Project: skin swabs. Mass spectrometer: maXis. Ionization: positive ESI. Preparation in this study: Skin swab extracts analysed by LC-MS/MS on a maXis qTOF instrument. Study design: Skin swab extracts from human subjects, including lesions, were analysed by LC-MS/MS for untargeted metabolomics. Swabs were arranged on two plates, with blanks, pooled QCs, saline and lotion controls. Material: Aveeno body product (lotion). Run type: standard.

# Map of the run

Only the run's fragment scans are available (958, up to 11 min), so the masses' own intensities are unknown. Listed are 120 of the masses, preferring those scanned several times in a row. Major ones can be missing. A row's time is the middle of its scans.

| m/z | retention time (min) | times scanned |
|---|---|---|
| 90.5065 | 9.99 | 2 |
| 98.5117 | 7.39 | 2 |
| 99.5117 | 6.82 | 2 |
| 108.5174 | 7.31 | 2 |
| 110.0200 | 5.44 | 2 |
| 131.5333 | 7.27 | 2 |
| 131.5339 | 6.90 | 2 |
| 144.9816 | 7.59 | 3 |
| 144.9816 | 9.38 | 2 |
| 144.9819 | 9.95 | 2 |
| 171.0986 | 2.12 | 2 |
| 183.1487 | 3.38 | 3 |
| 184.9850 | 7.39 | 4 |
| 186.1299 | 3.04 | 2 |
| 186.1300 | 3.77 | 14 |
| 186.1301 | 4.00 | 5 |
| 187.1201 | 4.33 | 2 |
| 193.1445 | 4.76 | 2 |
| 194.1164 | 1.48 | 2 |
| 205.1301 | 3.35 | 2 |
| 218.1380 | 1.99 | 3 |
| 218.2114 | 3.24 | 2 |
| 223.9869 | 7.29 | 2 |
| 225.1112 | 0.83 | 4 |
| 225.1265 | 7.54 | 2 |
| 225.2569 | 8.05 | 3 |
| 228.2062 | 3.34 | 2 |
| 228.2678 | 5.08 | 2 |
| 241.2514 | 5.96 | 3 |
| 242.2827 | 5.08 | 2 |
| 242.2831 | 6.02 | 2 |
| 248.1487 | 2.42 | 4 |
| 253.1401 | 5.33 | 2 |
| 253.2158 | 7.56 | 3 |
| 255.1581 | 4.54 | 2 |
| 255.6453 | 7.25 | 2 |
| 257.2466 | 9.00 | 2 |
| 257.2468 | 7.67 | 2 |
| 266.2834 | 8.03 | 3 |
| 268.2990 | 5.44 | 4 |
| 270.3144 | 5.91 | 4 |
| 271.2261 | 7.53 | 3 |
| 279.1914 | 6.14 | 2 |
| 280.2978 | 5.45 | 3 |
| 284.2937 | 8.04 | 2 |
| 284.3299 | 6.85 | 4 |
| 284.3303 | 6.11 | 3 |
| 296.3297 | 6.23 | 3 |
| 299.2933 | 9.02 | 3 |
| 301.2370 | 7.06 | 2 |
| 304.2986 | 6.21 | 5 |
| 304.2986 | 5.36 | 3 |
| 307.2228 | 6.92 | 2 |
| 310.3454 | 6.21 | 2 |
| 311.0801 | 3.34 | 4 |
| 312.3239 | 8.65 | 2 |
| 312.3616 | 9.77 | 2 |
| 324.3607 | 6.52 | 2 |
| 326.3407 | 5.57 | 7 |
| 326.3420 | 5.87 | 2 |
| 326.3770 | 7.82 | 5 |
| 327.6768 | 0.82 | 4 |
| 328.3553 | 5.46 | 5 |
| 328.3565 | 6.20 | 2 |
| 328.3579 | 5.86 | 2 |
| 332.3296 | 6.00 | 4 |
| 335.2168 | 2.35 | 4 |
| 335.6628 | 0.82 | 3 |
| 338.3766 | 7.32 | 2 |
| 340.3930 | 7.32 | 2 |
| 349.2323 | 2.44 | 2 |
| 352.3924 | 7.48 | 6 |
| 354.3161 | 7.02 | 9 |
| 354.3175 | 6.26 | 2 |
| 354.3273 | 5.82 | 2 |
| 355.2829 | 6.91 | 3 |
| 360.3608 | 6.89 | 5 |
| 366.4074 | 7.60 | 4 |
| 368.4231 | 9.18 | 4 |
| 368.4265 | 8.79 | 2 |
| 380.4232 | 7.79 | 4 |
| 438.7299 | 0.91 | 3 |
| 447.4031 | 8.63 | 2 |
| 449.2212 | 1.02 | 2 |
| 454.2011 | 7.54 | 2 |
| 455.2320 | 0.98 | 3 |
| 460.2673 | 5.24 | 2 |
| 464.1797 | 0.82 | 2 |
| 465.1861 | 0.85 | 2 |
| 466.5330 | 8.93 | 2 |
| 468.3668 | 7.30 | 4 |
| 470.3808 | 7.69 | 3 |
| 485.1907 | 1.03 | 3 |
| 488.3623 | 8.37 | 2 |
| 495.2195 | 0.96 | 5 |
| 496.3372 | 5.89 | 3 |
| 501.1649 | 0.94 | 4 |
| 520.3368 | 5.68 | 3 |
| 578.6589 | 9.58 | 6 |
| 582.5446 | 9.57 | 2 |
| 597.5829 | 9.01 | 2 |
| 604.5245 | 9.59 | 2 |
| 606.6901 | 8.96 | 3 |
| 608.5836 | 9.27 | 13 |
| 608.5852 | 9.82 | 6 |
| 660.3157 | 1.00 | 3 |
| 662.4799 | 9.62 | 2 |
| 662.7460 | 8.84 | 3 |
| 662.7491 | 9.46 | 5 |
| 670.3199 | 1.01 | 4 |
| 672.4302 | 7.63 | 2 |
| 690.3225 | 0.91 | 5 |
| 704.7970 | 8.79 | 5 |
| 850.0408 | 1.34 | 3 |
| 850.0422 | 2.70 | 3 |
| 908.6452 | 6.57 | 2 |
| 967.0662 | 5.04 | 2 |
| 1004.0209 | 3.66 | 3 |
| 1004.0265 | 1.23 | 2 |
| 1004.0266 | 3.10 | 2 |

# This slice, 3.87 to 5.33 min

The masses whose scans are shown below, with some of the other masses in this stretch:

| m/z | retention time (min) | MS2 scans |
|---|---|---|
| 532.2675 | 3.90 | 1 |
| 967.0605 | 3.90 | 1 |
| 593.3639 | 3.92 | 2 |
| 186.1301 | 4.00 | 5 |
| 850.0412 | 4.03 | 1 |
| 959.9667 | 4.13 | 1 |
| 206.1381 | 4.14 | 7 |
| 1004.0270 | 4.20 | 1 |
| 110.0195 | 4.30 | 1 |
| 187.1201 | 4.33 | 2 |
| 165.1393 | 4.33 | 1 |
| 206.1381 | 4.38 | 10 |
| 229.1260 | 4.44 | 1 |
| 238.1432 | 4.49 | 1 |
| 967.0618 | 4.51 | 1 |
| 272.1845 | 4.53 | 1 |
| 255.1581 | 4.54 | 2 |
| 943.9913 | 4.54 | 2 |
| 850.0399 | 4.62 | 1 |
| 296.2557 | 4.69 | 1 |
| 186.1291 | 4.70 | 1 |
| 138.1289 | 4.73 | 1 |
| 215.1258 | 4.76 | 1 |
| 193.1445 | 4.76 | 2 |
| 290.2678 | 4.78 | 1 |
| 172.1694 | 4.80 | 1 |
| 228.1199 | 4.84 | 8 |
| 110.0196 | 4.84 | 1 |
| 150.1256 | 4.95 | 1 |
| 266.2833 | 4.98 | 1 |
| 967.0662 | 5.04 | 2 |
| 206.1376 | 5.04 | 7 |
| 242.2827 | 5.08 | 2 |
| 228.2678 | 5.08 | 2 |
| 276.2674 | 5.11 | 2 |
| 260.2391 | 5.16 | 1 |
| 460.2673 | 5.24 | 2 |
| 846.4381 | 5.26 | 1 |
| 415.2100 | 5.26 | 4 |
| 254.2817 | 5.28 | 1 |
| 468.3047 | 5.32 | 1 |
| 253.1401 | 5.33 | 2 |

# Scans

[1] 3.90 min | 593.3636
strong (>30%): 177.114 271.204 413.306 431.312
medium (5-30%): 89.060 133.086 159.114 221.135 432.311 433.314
Neutral losses: C6H10O5 to 431.312. Low-mass fragments fit 89.060 C4H9O2+. Possible markers: 89.060 (polyethylene glycol unit).

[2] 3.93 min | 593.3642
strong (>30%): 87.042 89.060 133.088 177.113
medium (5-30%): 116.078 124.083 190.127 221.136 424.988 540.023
Ion formula probably C26H55O14+. What was isolated is the M+2 isotope of that ion.

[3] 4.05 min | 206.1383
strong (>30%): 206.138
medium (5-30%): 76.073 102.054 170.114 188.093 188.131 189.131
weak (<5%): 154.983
The ion is C9H20NO4+. This scan alone may not settle the call.

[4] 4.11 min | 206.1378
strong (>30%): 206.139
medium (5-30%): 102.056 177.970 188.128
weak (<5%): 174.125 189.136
Ion formula probably C9H20NO4+. Confidence 0.67.
Structure candidates for C9H19NO4 [M+H]+, most likely first:
  43% Dexpanthenol, CC(C)(CO)C(O)C(=O)NCCCO
  57% not listed
Peak assignments:
  m/z 102.056 C4H8NO2+ (loss of C5H12O2)
  m/z 188.128 C9H18NO3+ (loss of H2O)
  m/z 206.139 C9H20NO4+ precursor

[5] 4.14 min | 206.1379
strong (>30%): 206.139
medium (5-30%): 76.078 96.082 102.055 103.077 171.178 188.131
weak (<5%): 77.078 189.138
The ion is C9H20NO4+. This scan alone may not settle the call.

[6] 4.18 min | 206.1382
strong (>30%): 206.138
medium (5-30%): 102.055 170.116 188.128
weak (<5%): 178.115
Tentatively Dexpanthenol, CC(C)(CO)C(O)C(=O)NCCCO (C9H19NO4, [M+H]+). Confidence 0.51.
Structure candidates for C9H19NO4 [M+H]+, most likely first:
  51% Dexpanthenol, CC(C)(CO)C(O)C(=O)NCCCO
  49% not listed
Peak assignments:
  m/z 102.055 C4H8NO2+ (loss of C5H12O2)
  m/z 170.116 C9H16NO2+ (loss of 2 H2O)
  m/z 188.128 C9H18NO3+ (loss of H2O)
  m/z 206.138 C9H20NO4+ precursor

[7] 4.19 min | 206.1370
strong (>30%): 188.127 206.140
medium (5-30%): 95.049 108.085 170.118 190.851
Ion C9H20NO4+, likely [M+H]+ of C9H19NO4; structure open. Confidence 0.83.
Structure candidates for C9H19NO4 [M+H]+, most likely first:
  42% Dexpanthenol, CC(C)(CO)C(O)C(=O)NCCCO
  5% 2-(hydroxymethyl)-6-propylpiperidine-3,4,5-triol, CCCC1NC(CO)C(O)C(O)C1O
  53% not listed
Peak assignments:
  m/z 95.049 C6H7O+
  m/z 170.118 C9H16NO2+ (loss of 2 H2O)
  m/z 188.127 C9H18NO3+ (loss of H2O)
  m/z 206.140 C9H20NO4+ precursor

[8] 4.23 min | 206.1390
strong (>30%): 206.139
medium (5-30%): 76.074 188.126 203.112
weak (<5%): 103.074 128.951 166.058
The ion is C9H20NO4+.

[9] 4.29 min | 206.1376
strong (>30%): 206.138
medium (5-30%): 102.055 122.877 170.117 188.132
The ion is C9H20NO4+.

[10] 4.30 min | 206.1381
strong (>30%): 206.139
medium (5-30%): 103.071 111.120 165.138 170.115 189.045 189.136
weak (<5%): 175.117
The ion is C9H20NO4+. This scan alone may not settle the call.

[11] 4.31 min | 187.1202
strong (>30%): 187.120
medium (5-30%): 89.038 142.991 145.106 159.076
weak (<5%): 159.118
The ion is C10H16N2Na+. Another ion of the same compound would help confirm this.

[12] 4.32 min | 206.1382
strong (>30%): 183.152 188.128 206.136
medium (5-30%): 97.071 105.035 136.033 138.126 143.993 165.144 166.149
Ion formula probably C9H20NO4+. This scan alone may not settle the call.

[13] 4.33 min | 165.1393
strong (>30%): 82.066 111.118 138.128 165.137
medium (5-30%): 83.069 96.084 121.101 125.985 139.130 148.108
Ion C10H17N2+, likely [M+H]+ of C10H16N2; structure open. Confidence 0.95.
Peak assignments:
  m/z 82.066 C5H8N+ (loss of C5H9N)
  m/z 111.118 C8H15+ (loss of C2H2N2)
  m/z 121.101 C9H13+ (loss of CH4N2)
  m/z 138.128 C9H16N+ (loss of HCN)
  m/z 165.137 C10H17N2+ precursor

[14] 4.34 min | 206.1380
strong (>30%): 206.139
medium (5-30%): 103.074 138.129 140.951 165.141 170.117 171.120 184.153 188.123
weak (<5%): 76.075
Ion formula probably C9H20NO4+.

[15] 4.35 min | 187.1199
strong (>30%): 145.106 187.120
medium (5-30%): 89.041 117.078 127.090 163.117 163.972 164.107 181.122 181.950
Comes out with scan 13, and together they fit one molecule, C10H16N2, as [M+H]+ there and [M+Na]+ here. The ion is then C10H16N2Na+.

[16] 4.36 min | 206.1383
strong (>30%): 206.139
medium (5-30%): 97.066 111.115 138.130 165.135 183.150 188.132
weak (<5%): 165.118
Ion formula probably C9H20NO4+. This scan alone may not settle the call.

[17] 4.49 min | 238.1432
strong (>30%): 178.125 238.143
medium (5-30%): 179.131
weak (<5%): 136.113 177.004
Ion C13H20NO3+, likely [M+H]+ of C13H19NO3; structure open. Confidence 0.77.
Peak assignments:
  m/z 136.113 C9H14N+ (loss of C4H6O3)
  m/z 178.125 C11H16NO+ (loss of C2H4O2)
  m/z 238.143 C13H20NO3+ precursor

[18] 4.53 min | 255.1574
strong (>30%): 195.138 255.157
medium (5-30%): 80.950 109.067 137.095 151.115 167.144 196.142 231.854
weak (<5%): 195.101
Ion C14H23O4+, likely [M+H]+ of C14H22O4; structure open. Confidence 0.75.
Peak assignments:
  m/z 137.095 C9H13O+ (loss of C5H10O3)
  m/z 167.144 C11H19O+ (loss of C3H4O3)
  m/z 195.101 C11H15O3+ (loss of C3H8O)
  m/z 195.138 C12H19O2+ (loss of C2H4O2)
  m/z 255.157 C14H23O4+ precursor

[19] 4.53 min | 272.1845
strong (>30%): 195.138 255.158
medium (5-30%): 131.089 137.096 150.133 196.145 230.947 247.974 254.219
Appears at about the same time as scan 18, and together they fit one molecule, C14H22O4, as [M+H]+ there and [M+NH4]+ here. So this ion is probably C14H26NO4+.
Peak assignments:
  m/z 137.096 C9H13O+ (loss of C5H13NO3)
  m/z 195.138 C12H19O2+ (loss of C2H7NO2)
  m/z 255.158 C14H23O4+ (loss of NH3)

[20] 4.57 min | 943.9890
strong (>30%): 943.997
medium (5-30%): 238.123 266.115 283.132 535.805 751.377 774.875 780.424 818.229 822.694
Unassigned.

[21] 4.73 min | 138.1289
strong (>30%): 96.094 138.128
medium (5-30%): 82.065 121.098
Ion C9H16N+, likely [M+H]+ of C9H15N; structure open. Confidence 0.77.
Peak assignments:
  m/z 82.065 C5H8N+ (loss of C4H8)
  m/z 138.128 C9H16N+ precursor

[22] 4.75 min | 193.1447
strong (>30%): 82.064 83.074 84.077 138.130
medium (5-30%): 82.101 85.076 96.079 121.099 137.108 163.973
Low-mass fragments fit 137.108 C8H13N2+, 85.076 C4H9N2+.

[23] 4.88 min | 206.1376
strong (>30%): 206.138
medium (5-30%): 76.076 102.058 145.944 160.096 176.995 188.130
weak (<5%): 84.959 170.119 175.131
Tentatively Dexpanthenol, CC(C)(CO)C(O)C(=O)NCCCO (C9H19NO4, [M+H]+).

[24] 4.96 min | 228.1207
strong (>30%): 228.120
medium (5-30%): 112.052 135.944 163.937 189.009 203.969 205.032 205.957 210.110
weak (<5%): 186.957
The ion is C9H19NNaO4+. Another ion of the same compound would help confirm this.

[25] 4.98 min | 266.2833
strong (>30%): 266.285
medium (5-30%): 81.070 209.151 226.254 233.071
The ion is C18H36N+.

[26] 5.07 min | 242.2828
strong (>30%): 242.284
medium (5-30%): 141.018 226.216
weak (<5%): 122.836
Ion formula probably C16H36N+.

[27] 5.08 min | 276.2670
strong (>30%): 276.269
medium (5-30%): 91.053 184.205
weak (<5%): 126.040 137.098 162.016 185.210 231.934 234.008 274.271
Ion formula probably C19H34N+. This scan alone may not settle the call. Confidence 0.83.
Peak assignments:
  m/z 91.053 C7H7+ (loss of C12H27N)
  m/z 184.205 C12H26N+ (loss of C7H8)
  m/z 276.269 C19H34N+ precursor

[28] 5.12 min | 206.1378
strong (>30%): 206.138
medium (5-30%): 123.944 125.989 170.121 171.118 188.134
The ion is C9H20NO4+. This scan alone may not settle the call.

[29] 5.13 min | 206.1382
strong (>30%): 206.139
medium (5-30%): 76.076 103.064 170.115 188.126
Tentatively Dexpanthenol, CC(C)(CO)C(O)C(=O)NCCCO (C9H19NO4, [M+H]+). Confidence 0.60.
Structure candidates for C9H19NO4 [M+H]+, most likely first:
  60% Dexpanthenol, CC(C)(CO)C(O)C(=O)NCCCO
  40% not listed
Peak assignments:
  m/z 76.076 C3H10NO+ (loss of C6H10O3)
  m/z 188.126 C9H18NO3+ (loss of H2O)
  m/z 206.139 C9H20NO4+ precursor

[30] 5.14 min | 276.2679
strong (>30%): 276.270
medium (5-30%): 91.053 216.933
[M]+ of C19H34N; a weak lead is Benzyl-dimethyl-decylammonium, CCCCCCCCCC[N+](C)(C)Cc1ccccc1 or something close to it. Confidence 0.58. Class: Benzene and substituted derivatives. This scan alone may not settle the call.
Peak assignments:
  m/z 91.053 C7H7+ (loss of C12H27N)
  m/z 276.270 C19H34N+ precursor

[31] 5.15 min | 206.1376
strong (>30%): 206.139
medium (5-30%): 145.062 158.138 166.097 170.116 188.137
Ion formula probably C9H20NO4+. This scan alone may not settle the call.

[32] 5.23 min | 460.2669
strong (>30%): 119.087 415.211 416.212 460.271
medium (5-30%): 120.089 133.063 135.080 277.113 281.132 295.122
Ion formula probably C26H38NO6+. Confidence 0.59.
Peak assignments:
  m/z 119.087 C9H11+
  m/z 133.063 C9H9O+
  m/z 135.080 C9H11O+
  m/z 415.211 C24H31O6+ (loss of C2H7N)
  m/z 460.271 C26H38NO6+ precursor

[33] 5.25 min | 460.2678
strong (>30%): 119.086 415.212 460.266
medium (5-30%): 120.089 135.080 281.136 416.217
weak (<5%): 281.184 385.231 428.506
Ion formula probably C26H38NO6+. Confidence 0.59.
Peak assignments:
  m/z 119.086 C9H11+
  m/z 135.080 C9H11O+
  m/z 281.136 C15H21O5+ (loss of C11H17NO)
  m/z 415.212 C24H31O6+ (loss of C2H7N)
  m/z 460.266 C26H38NO6+ precursor

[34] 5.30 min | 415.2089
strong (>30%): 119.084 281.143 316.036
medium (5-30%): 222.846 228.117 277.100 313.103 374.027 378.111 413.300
Ion formula probably C22H32NaO6+. Much of the strong signal is not assigned to this ion.

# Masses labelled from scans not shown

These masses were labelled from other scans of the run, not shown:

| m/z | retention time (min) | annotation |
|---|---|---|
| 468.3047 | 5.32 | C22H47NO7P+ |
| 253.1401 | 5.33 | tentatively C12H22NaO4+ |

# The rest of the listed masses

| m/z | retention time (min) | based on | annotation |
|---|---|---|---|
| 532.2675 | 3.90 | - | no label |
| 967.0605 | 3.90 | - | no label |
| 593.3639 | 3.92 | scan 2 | perhaps an isotope peak of C26H55O14+ |
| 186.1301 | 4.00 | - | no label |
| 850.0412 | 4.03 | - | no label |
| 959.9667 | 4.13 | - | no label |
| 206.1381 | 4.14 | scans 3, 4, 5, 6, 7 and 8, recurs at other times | tentatively Dexpanthenol, C9H19NO4 [M+H]+ (perhaps background, or a peak's tail) |
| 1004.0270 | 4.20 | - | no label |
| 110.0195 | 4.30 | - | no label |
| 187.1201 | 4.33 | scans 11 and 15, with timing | probably [M+Na]+ of the molecule that gives 165.1393 (C10H16N2) |
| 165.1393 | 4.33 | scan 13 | probably C10H16N2 [M+H]+ |
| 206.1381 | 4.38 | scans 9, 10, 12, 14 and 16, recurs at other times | probably C9H20NO4+ (perhaps background, or a peak's tail) |
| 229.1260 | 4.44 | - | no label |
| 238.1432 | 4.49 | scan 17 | probably C13H19NO3 [M+H]+ |
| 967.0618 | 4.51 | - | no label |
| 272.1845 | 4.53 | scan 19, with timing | probably [M+NH4]+ of the molecule that gives 255.1581 (C14H22O4) |
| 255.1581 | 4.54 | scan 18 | probably C14H22O4 [M+H]+ |
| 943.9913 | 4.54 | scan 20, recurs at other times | no label (perhaps background, or a peak's tail) |
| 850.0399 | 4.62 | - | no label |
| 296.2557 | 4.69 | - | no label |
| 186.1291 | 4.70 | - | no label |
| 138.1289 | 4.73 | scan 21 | probably C9H15N [M+H]+ |
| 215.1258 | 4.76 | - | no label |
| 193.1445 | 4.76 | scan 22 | no label |
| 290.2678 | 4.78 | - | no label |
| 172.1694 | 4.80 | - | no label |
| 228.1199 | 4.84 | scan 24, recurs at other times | probably C9H19NNaO4+ (perhaps background, or a peak's tail) |
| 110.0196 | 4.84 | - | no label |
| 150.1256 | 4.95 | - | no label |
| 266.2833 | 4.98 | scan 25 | probably C18H36N+ |
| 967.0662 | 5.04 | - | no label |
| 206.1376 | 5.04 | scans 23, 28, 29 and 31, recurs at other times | tentatively Dexpanthenol, C9H19NO4 [M+H]+ (perhaps background, or a peak's tail) |
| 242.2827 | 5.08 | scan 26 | tentatively C16H36N+ |
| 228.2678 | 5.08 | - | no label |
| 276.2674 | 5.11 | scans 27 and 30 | tentatively Benzyl-dimethyl-decylammonium or an isomer, C19H34N [M]+, usually a lab contaminant |
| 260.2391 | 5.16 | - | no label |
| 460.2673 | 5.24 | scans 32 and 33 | tentatively C26H38NO6+ |
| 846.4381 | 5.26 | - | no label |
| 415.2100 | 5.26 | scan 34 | tentatively C22H32NaO6+ (the spectrum may be mixed) |
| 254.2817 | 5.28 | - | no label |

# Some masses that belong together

- At 4.33 min, 2 masses probably come from one molecule, C10H16N2: 165.1393 [M+H]+ and 187.1201 [M+Na]+.
- At 4.54 min, 2 masses probably come from one molecule, C14H22O4: 255.1581 [M+H]+ and 272.1845 [M+NH4]+.